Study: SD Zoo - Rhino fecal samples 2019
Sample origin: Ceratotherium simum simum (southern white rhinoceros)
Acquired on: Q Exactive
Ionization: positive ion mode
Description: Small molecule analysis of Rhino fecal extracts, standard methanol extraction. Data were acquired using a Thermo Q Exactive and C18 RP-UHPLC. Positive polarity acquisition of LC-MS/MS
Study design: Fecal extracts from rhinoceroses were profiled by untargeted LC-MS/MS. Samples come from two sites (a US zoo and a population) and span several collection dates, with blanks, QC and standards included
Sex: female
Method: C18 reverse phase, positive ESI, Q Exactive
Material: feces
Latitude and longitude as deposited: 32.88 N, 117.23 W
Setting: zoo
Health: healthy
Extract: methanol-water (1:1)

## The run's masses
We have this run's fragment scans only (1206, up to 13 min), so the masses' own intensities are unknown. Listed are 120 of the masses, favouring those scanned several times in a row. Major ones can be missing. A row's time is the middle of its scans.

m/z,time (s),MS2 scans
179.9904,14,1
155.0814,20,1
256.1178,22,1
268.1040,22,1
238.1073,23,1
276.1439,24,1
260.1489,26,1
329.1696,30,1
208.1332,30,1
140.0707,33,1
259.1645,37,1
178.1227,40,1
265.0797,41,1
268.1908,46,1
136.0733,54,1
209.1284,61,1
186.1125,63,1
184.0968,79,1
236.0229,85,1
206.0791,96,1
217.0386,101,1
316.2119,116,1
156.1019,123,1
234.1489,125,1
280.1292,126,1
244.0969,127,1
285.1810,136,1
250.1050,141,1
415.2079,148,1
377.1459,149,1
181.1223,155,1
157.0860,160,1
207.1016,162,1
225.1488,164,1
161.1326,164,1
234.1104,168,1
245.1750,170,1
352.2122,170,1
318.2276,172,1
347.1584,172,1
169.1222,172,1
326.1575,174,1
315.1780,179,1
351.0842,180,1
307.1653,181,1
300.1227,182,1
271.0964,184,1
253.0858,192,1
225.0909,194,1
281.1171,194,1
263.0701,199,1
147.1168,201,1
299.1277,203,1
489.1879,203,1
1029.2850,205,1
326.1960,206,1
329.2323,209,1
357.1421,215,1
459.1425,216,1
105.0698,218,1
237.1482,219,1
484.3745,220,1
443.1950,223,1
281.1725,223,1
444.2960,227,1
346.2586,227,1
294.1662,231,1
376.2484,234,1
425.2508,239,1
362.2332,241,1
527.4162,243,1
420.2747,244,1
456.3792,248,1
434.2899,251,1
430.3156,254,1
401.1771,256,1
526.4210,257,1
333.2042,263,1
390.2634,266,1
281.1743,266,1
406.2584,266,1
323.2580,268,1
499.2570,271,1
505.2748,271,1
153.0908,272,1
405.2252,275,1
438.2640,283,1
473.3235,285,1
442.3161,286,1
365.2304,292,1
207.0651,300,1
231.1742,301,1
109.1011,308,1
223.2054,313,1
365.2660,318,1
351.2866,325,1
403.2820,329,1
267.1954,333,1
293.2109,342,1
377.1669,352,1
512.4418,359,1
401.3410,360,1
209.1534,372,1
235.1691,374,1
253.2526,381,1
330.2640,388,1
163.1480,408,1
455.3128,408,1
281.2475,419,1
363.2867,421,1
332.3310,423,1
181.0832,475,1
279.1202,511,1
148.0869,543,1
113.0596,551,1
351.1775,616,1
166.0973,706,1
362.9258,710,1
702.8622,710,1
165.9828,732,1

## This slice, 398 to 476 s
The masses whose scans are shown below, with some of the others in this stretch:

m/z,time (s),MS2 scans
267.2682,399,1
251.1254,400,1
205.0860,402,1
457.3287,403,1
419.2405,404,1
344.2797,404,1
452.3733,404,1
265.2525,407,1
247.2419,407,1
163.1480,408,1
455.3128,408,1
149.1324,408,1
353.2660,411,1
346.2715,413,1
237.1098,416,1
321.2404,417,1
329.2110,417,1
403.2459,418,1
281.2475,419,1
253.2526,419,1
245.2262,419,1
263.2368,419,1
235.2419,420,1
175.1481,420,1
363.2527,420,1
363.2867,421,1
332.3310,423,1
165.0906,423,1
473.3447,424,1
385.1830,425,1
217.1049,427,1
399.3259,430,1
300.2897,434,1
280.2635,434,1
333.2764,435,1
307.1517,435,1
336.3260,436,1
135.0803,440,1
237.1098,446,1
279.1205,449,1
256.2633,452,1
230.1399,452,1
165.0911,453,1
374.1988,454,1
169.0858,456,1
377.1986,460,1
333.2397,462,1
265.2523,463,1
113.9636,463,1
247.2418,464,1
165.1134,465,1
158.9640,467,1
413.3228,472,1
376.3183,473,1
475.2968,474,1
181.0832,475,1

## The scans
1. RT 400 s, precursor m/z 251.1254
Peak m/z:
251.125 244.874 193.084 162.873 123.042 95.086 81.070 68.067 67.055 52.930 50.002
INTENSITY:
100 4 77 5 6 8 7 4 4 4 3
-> Peaks explained: 193.084 C9H14NaO3+, 95.086 C7H11+, 81.070 C6H9+. The ion is C12H20NaO4+.

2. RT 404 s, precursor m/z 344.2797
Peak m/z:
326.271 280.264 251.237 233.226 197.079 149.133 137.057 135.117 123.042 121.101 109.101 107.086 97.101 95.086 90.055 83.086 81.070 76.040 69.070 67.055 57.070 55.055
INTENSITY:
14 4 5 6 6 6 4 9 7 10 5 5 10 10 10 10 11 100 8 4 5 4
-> Peaks explained: 81.070 C6H9+, 76.040 C2H6NO2+. The ion is C19H38NO4+.

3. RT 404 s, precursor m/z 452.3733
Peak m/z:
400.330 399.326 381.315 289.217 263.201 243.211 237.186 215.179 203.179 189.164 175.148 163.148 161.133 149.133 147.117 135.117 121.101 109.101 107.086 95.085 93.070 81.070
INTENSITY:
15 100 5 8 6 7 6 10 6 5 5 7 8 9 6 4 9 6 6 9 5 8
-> Assigned ions: 399.326 C27H43O2+, 215.179 C16H23+, 121.101 C9H13+. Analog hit: ChenoDeoxyCholic acid | CC(CCC(=O)O)C1CCC2C3C(O)CC4CC(O)CCC4(C)C3CCC12C | [M+NH4]+ | delta +42.0470 | +C3H6. 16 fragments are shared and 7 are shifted. Formula C27H46O4, [M+NH4]+. The formula is firmer than the structure.

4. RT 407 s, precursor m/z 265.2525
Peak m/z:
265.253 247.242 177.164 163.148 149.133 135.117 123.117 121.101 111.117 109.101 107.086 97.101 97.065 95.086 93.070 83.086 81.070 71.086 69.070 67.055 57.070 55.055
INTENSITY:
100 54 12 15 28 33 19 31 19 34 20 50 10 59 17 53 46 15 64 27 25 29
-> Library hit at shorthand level: FA 18:1 | C18H34O2 | [M+H-H2O]+. The chain is known only by its carbons and double bonds.

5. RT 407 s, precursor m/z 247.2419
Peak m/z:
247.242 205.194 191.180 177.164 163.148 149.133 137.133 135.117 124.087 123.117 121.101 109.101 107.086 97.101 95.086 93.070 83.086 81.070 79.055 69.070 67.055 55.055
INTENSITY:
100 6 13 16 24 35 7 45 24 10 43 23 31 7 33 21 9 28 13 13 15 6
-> Appears at about the same time as scan 4, and the two masses fit one molecule, C18H34O2, as [M+H-H2O]+ there and [M+H-2H2O]+ here. The ion is then C18H31+.

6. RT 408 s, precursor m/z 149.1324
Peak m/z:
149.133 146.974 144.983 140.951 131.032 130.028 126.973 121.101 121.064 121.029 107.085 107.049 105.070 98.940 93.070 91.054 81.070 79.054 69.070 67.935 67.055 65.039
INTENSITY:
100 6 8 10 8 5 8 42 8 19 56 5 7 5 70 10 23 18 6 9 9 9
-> Fragment formulas: 121.101 C9H13+, 107.085 C8H11+, 93.070 C7H9+. The ion is C11H17+.

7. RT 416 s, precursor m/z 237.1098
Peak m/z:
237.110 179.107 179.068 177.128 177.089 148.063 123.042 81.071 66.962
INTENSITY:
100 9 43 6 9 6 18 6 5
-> Fragment formulas: 179.068 C8H12NaO3+, 177.089 C9H14NaO2+, 123.042 C5H8NaO2+. The ion is C11H18NaO4+.

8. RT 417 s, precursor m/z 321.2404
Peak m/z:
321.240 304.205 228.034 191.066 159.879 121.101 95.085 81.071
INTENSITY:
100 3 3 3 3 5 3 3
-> The ion is C18H34NaO3+. Another ion of the same compound would help confirm this.

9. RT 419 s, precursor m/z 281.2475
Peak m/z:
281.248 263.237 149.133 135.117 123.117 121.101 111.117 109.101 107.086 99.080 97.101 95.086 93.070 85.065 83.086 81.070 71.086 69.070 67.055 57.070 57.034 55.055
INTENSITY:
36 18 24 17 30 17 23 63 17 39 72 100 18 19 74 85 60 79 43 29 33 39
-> Fragment formulas: 95.086 C7H11+, 83.086 C6H11+, 81.070 C6H9+, 69.070 C5H9+. The ion is C18H33O2+.

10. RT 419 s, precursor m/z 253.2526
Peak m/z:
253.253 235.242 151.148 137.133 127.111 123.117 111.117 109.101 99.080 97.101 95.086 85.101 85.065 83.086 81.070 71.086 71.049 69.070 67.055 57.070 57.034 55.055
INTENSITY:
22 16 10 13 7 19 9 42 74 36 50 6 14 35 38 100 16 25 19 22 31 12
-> Assigned ions: 109.101 C8H13+, 99.080 C6H11O+, 95.086 C7H11+, 71.086 C5H11+. The ion is C17H33O+.

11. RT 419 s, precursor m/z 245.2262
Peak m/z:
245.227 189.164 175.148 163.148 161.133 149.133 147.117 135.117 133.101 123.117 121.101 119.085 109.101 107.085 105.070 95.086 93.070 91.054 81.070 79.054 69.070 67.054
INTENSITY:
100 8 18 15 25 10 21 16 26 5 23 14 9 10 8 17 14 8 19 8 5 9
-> Assigned product ions: 161.133 C12H17+, 147.117 C11H15+, 133.101 C10H13+, 121.101 C9H13+. The ion is C18H29+.

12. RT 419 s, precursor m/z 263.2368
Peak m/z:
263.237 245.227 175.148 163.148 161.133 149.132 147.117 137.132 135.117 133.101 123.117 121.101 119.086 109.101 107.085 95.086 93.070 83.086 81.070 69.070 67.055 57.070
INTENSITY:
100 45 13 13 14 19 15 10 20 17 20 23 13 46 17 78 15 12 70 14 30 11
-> Fragment formulas: 245.227 C18H29+, 109.101 C8H13+, 95.086 C7H11+, 81.070 C6H9+. The ion is C18H31O+.

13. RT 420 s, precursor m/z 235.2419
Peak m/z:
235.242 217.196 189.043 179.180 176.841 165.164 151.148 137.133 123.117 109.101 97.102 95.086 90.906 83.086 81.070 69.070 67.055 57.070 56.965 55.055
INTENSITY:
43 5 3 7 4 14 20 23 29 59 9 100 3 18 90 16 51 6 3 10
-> Peaks explained: 95.086 C7H11+, 81.070 C6H9+. The ion is C17H31+.

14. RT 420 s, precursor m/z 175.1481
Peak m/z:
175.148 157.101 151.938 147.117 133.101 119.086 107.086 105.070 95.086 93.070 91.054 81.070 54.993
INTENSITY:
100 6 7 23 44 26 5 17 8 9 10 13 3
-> Peaks explained: 147.117 C11H15+, 133.101 C10H13+, 119.086 C9H11+. The ion is C13H19+.

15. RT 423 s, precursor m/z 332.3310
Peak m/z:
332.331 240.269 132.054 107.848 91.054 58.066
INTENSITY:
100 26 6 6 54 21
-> Peaks explained: 240.269 C16H34N+, 91.054 C7H7+. The ion is C23H42N+.

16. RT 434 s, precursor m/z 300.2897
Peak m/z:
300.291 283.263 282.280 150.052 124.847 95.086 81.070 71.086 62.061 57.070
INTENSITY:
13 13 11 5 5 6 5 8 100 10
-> Assigned product ions: 283.263 C18H35O2+, 282.280 C18H36NO+, 95.086 C7H11+, 71.086 C5H11+, 62.061 C2H8NO+, 57.070 C4H9+. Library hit: Palmitoylethanolamide; C18H37NO2; [M+H]+; CCCCCCCCCCCCCCCC(=O)NCCO. Lipid shorthand: NAE 16:0. Branching and double-bond position are not determined by this spectrum.

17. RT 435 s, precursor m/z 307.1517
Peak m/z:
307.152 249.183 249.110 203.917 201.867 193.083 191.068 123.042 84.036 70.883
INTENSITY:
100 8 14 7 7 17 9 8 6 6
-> Peaks explained: 249.110 C12H18NaO4+, 193.083 C9H14NaO3+, 191.068 C9H12NaO3+. Tentative composition C15H24NaO5+.

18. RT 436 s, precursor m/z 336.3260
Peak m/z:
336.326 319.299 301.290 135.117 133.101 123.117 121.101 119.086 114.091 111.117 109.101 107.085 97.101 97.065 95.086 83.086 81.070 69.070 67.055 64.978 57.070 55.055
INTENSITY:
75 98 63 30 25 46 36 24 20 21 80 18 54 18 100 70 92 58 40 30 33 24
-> Fragment formulas: 319.299 C22H39O+, 95.086 C7H11+. Likely formula C22H41NO ([M+H]+, ion C22H42NO+).

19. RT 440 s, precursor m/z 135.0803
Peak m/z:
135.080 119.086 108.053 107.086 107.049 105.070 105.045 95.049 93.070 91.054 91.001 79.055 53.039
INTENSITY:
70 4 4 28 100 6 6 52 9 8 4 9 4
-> Assigned product ions: 107.086 C8H11+, 107.049 C7H7O+, 95.049 C6H7O+, 93.070 C7H9+, 91.054 C7H7+, 79.055 C6H7+. The ion is C9H11O+. Class: Phenol ethers.

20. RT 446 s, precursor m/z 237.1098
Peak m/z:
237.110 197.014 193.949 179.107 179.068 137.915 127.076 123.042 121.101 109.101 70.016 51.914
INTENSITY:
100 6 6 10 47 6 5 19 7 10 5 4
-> Assigned ions: 179.068 C8H12NaO3+, 123.042 C5H8NaO2+, 109.101 C8H13+. The ion is C11H18NaO4+.

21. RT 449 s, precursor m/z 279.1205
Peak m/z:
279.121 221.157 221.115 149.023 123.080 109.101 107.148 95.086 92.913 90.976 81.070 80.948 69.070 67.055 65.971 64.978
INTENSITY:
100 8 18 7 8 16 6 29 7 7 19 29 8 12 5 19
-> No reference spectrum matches. Formula: undetermined. Low-mass fragments fit 109.101 C8H13+, 95.086 C7H11+, 81.070 C6H9+, 69.070 C5H9+, 67.055 C5H7+.

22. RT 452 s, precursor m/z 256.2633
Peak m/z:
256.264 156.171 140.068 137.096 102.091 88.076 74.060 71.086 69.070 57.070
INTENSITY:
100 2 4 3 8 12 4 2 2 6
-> Peaks explained: 102.091 C5H12NO+, 88.076 C4H10NO+, 74.060 C3H8NO+, 71.086 C5H11+, 69.070 C5H9+, 57.070 C4H9+. Level 3: C16H33NO | [M+H]+ | Palmitamide or isomer | CCCCCCCCCCCCCCCC(N)=O The spectrum does not place double bonds or branches.

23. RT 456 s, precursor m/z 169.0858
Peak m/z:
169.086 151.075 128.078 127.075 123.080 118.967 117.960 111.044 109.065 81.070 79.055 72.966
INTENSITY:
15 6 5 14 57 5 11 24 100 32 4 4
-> Assigned product ions: 123.080 C8H11O+, 111.044 C6H7O2+, 109.065 C7H9O+, 81.070 C6H9+. Level 3: related to the [M+H-H2O]+ ion of 3-hydroxy-4,6-nonadienoic acid, CCC=CC=CC(O)CC(=O)O, with +O (+15.9949 Da). (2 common, 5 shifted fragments) That gives C9H13O3+. Treat the relationship as a lead only.

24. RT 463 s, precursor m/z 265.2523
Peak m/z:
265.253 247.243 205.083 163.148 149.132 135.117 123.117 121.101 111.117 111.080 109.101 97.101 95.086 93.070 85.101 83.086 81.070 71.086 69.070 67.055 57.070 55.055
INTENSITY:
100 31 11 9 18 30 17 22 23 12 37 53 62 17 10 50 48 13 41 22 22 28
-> Assigned product ions: 97.101 C7H13+, 95.086 C7H11+. The ion is C18H33O+.

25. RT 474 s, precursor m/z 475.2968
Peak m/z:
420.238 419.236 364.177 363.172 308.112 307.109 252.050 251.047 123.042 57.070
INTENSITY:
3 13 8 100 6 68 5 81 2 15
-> Assigned product ions: 363.172 C20H28O4P+, 307.109 C16H20O4P+, 251.047 C12H12O4P+, 57.070 C4H9+. Likely formula C28H43O4P ([M+H]+, ion C28H44O4P+). Class: Organic phosphoric acids and derivatives.

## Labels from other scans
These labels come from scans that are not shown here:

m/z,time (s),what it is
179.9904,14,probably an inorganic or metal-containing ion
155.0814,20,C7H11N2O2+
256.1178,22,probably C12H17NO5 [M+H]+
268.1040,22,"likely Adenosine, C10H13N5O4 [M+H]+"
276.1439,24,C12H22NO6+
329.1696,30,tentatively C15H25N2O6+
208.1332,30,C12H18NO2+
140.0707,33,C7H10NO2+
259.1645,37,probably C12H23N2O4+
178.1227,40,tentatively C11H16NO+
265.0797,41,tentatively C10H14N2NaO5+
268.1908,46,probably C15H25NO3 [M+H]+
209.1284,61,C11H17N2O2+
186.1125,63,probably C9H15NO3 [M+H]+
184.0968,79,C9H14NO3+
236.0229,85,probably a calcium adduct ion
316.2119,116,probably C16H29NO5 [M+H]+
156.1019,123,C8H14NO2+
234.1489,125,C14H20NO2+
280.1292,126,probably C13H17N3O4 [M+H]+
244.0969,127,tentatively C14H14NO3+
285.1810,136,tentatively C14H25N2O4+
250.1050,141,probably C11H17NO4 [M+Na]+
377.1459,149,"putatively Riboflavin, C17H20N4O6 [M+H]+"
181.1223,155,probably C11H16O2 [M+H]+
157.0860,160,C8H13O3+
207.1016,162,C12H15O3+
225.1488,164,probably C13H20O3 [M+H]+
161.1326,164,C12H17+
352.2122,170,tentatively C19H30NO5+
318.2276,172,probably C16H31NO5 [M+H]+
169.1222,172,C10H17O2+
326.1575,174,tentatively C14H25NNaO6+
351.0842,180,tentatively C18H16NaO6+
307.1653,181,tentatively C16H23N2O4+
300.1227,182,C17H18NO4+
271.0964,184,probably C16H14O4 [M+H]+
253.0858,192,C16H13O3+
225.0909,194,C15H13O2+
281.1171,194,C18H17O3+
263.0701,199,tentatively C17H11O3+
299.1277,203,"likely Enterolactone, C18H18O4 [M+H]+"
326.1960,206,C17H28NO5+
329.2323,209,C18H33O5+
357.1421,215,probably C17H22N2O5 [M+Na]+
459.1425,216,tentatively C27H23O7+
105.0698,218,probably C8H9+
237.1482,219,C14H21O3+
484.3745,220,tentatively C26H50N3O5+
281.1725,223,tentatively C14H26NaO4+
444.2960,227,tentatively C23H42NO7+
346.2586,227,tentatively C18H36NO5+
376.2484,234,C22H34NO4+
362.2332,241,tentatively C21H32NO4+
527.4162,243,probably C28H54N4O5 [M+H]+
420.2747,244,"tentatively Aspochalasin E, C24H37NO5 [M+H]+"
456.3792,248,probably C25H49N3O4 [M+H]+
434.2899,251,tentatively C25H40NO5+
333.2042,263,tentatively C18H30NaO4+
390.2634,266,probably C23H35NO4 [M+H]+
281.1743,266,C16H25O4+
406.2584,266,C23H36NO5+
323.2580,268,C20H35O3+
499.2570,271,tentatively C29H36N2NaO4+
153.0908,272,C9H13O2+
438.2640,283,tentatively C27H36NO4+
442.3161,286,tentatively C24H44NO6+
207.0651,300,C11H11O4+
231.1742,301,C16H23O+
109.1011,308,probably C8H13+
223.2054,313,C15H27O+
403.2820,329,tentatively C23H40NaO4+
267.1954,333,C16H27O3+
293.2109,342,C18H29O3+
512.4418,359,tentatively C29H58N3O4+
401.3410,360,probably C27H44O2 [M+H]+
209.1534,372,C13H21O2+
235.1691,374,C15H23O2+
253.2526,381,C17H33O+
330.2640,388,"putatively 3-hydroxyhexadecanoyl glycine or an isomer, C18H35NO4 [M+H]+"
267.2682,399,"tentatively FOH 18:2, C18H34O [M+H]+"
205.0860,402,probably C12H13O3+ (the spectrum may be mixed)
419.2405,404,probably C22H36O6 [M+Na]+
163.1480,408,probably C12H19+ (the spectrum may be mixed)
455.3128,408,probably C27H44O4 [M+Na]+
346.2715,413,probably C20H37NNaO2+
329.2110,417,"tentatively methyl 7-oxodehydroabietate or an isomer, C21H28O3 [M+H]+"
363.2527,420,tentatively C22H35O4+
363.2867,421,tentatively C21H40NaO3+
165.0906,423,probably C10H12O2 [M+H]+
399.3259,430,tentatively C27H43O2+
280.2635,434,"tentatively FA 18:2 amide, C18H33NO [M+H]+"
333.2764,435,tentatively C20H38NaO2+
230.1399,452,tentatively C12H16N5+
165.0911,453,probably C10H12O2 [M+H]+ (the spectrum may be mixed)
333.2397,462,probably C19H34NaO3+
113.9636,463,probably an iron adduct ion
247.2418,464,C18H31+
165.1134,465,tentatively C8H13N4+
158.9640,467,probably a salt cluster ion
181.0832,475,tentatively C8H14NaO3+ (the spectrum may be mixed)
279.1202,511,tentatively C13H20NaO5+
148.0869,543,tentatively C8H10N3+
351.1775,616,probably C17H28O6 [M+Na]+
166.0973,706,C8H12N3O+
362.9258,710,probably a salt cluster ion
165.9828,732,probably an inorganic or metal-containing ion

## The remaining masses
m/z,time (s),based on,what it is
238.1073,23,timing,probably [M+H-H2O]+ of the molecule that gives 256.1178 (C12H17NO5)
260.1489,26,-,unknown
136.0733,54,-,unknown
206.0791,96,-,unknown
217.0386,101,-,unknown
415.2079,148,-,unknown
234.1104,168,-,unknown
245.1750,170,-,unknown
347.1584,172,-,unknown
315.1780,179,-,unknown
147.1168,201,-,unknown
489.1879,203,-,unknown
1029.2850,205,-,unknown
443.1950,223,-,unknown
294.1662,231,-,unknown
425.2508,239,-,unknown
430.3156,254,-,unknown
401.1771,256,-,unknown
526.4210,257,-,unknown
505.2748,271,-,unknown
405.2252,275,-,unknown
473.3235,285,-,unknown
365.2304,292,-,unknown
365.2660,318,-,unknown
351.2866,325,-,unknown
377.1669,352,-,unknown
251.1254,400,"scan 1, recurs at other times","C12H20NaO4+ (perhaps background, or a peak's tail)"
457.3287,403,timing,probably [M+Na]+ of the molecule that gives 452.3733 (C27H46O4)
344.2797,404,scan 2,C19H38NO4+
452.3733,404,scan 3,probably C27H46O4 [M+NH4]+
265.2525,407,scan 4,"putatively FA 18:1, C18H34O2 [M+H-H2O]+"
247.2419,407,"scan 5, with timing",probably [M+H-2H2O]+ of the molecule that gives 265.2525 (putatively FA 18:1)
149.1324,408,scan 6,C11H17+
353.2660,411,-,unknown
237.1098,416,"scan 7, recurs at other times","C11H18NaO4+ (perhaps background, or a peak's tail)"
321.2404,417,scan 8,probably C18H34NaO3+
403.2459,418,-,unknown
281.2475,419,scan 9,C18H33O2+
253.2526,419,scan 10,C17H33O+
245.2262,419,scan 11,C18H29+
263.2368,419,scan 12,C18H31O+
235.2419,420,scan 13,C17H31+
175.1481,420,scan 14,C13H19+
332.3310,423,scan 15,C23H42N+
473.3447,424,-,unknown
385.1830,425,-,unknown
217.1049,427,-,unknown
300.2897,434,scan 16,"putatively Palmitoylethanolamide or an isomer, C18H37NO2 [M+H]+"
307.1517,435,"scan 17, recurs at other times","tentatively C15H24NaO5+ (perhaps background, or a peak's tail)"
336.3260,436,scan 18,probably C22H41NO [M+H]+
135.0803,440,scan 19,C9H11O+
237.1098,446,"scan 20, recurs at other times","C11H18NaO4+ (perhaps background, or a peak's tail)"
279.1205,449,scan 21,unknown
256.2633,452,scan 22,"tentatively Palmitamide or an isomer, C16H33NO [M+H]+, usually a lab contaminant"
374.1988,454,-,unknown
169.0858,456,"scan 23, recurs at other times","C9H13O3+ (perhaps background, or a peak's tail)"
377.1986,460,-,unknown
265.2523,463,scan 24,C18H33O+
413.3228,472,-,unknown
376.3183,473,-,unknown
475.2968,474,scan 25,probably C28H43O4P [M+H]+
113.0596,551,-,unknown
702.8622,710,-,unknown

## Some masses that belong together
- At 22 s, 2 masses probably come from one molecule, C12H17NO5: 256.1178 [M+H]+ and 238.1073 [M+H-H2O]+.
- At 404 s, 2 masses probably come from one molecule, C27H46O4: 452.3733 [M+NH4]+ and 457.3287 [M+Na]+.
- At 407 s, 2 masses probably come from one molecule, putatively FA 18:1 (C18H34O2): 265.2525 [M+H-H2O]+ and 247.2419 [M+H-2H2O]+.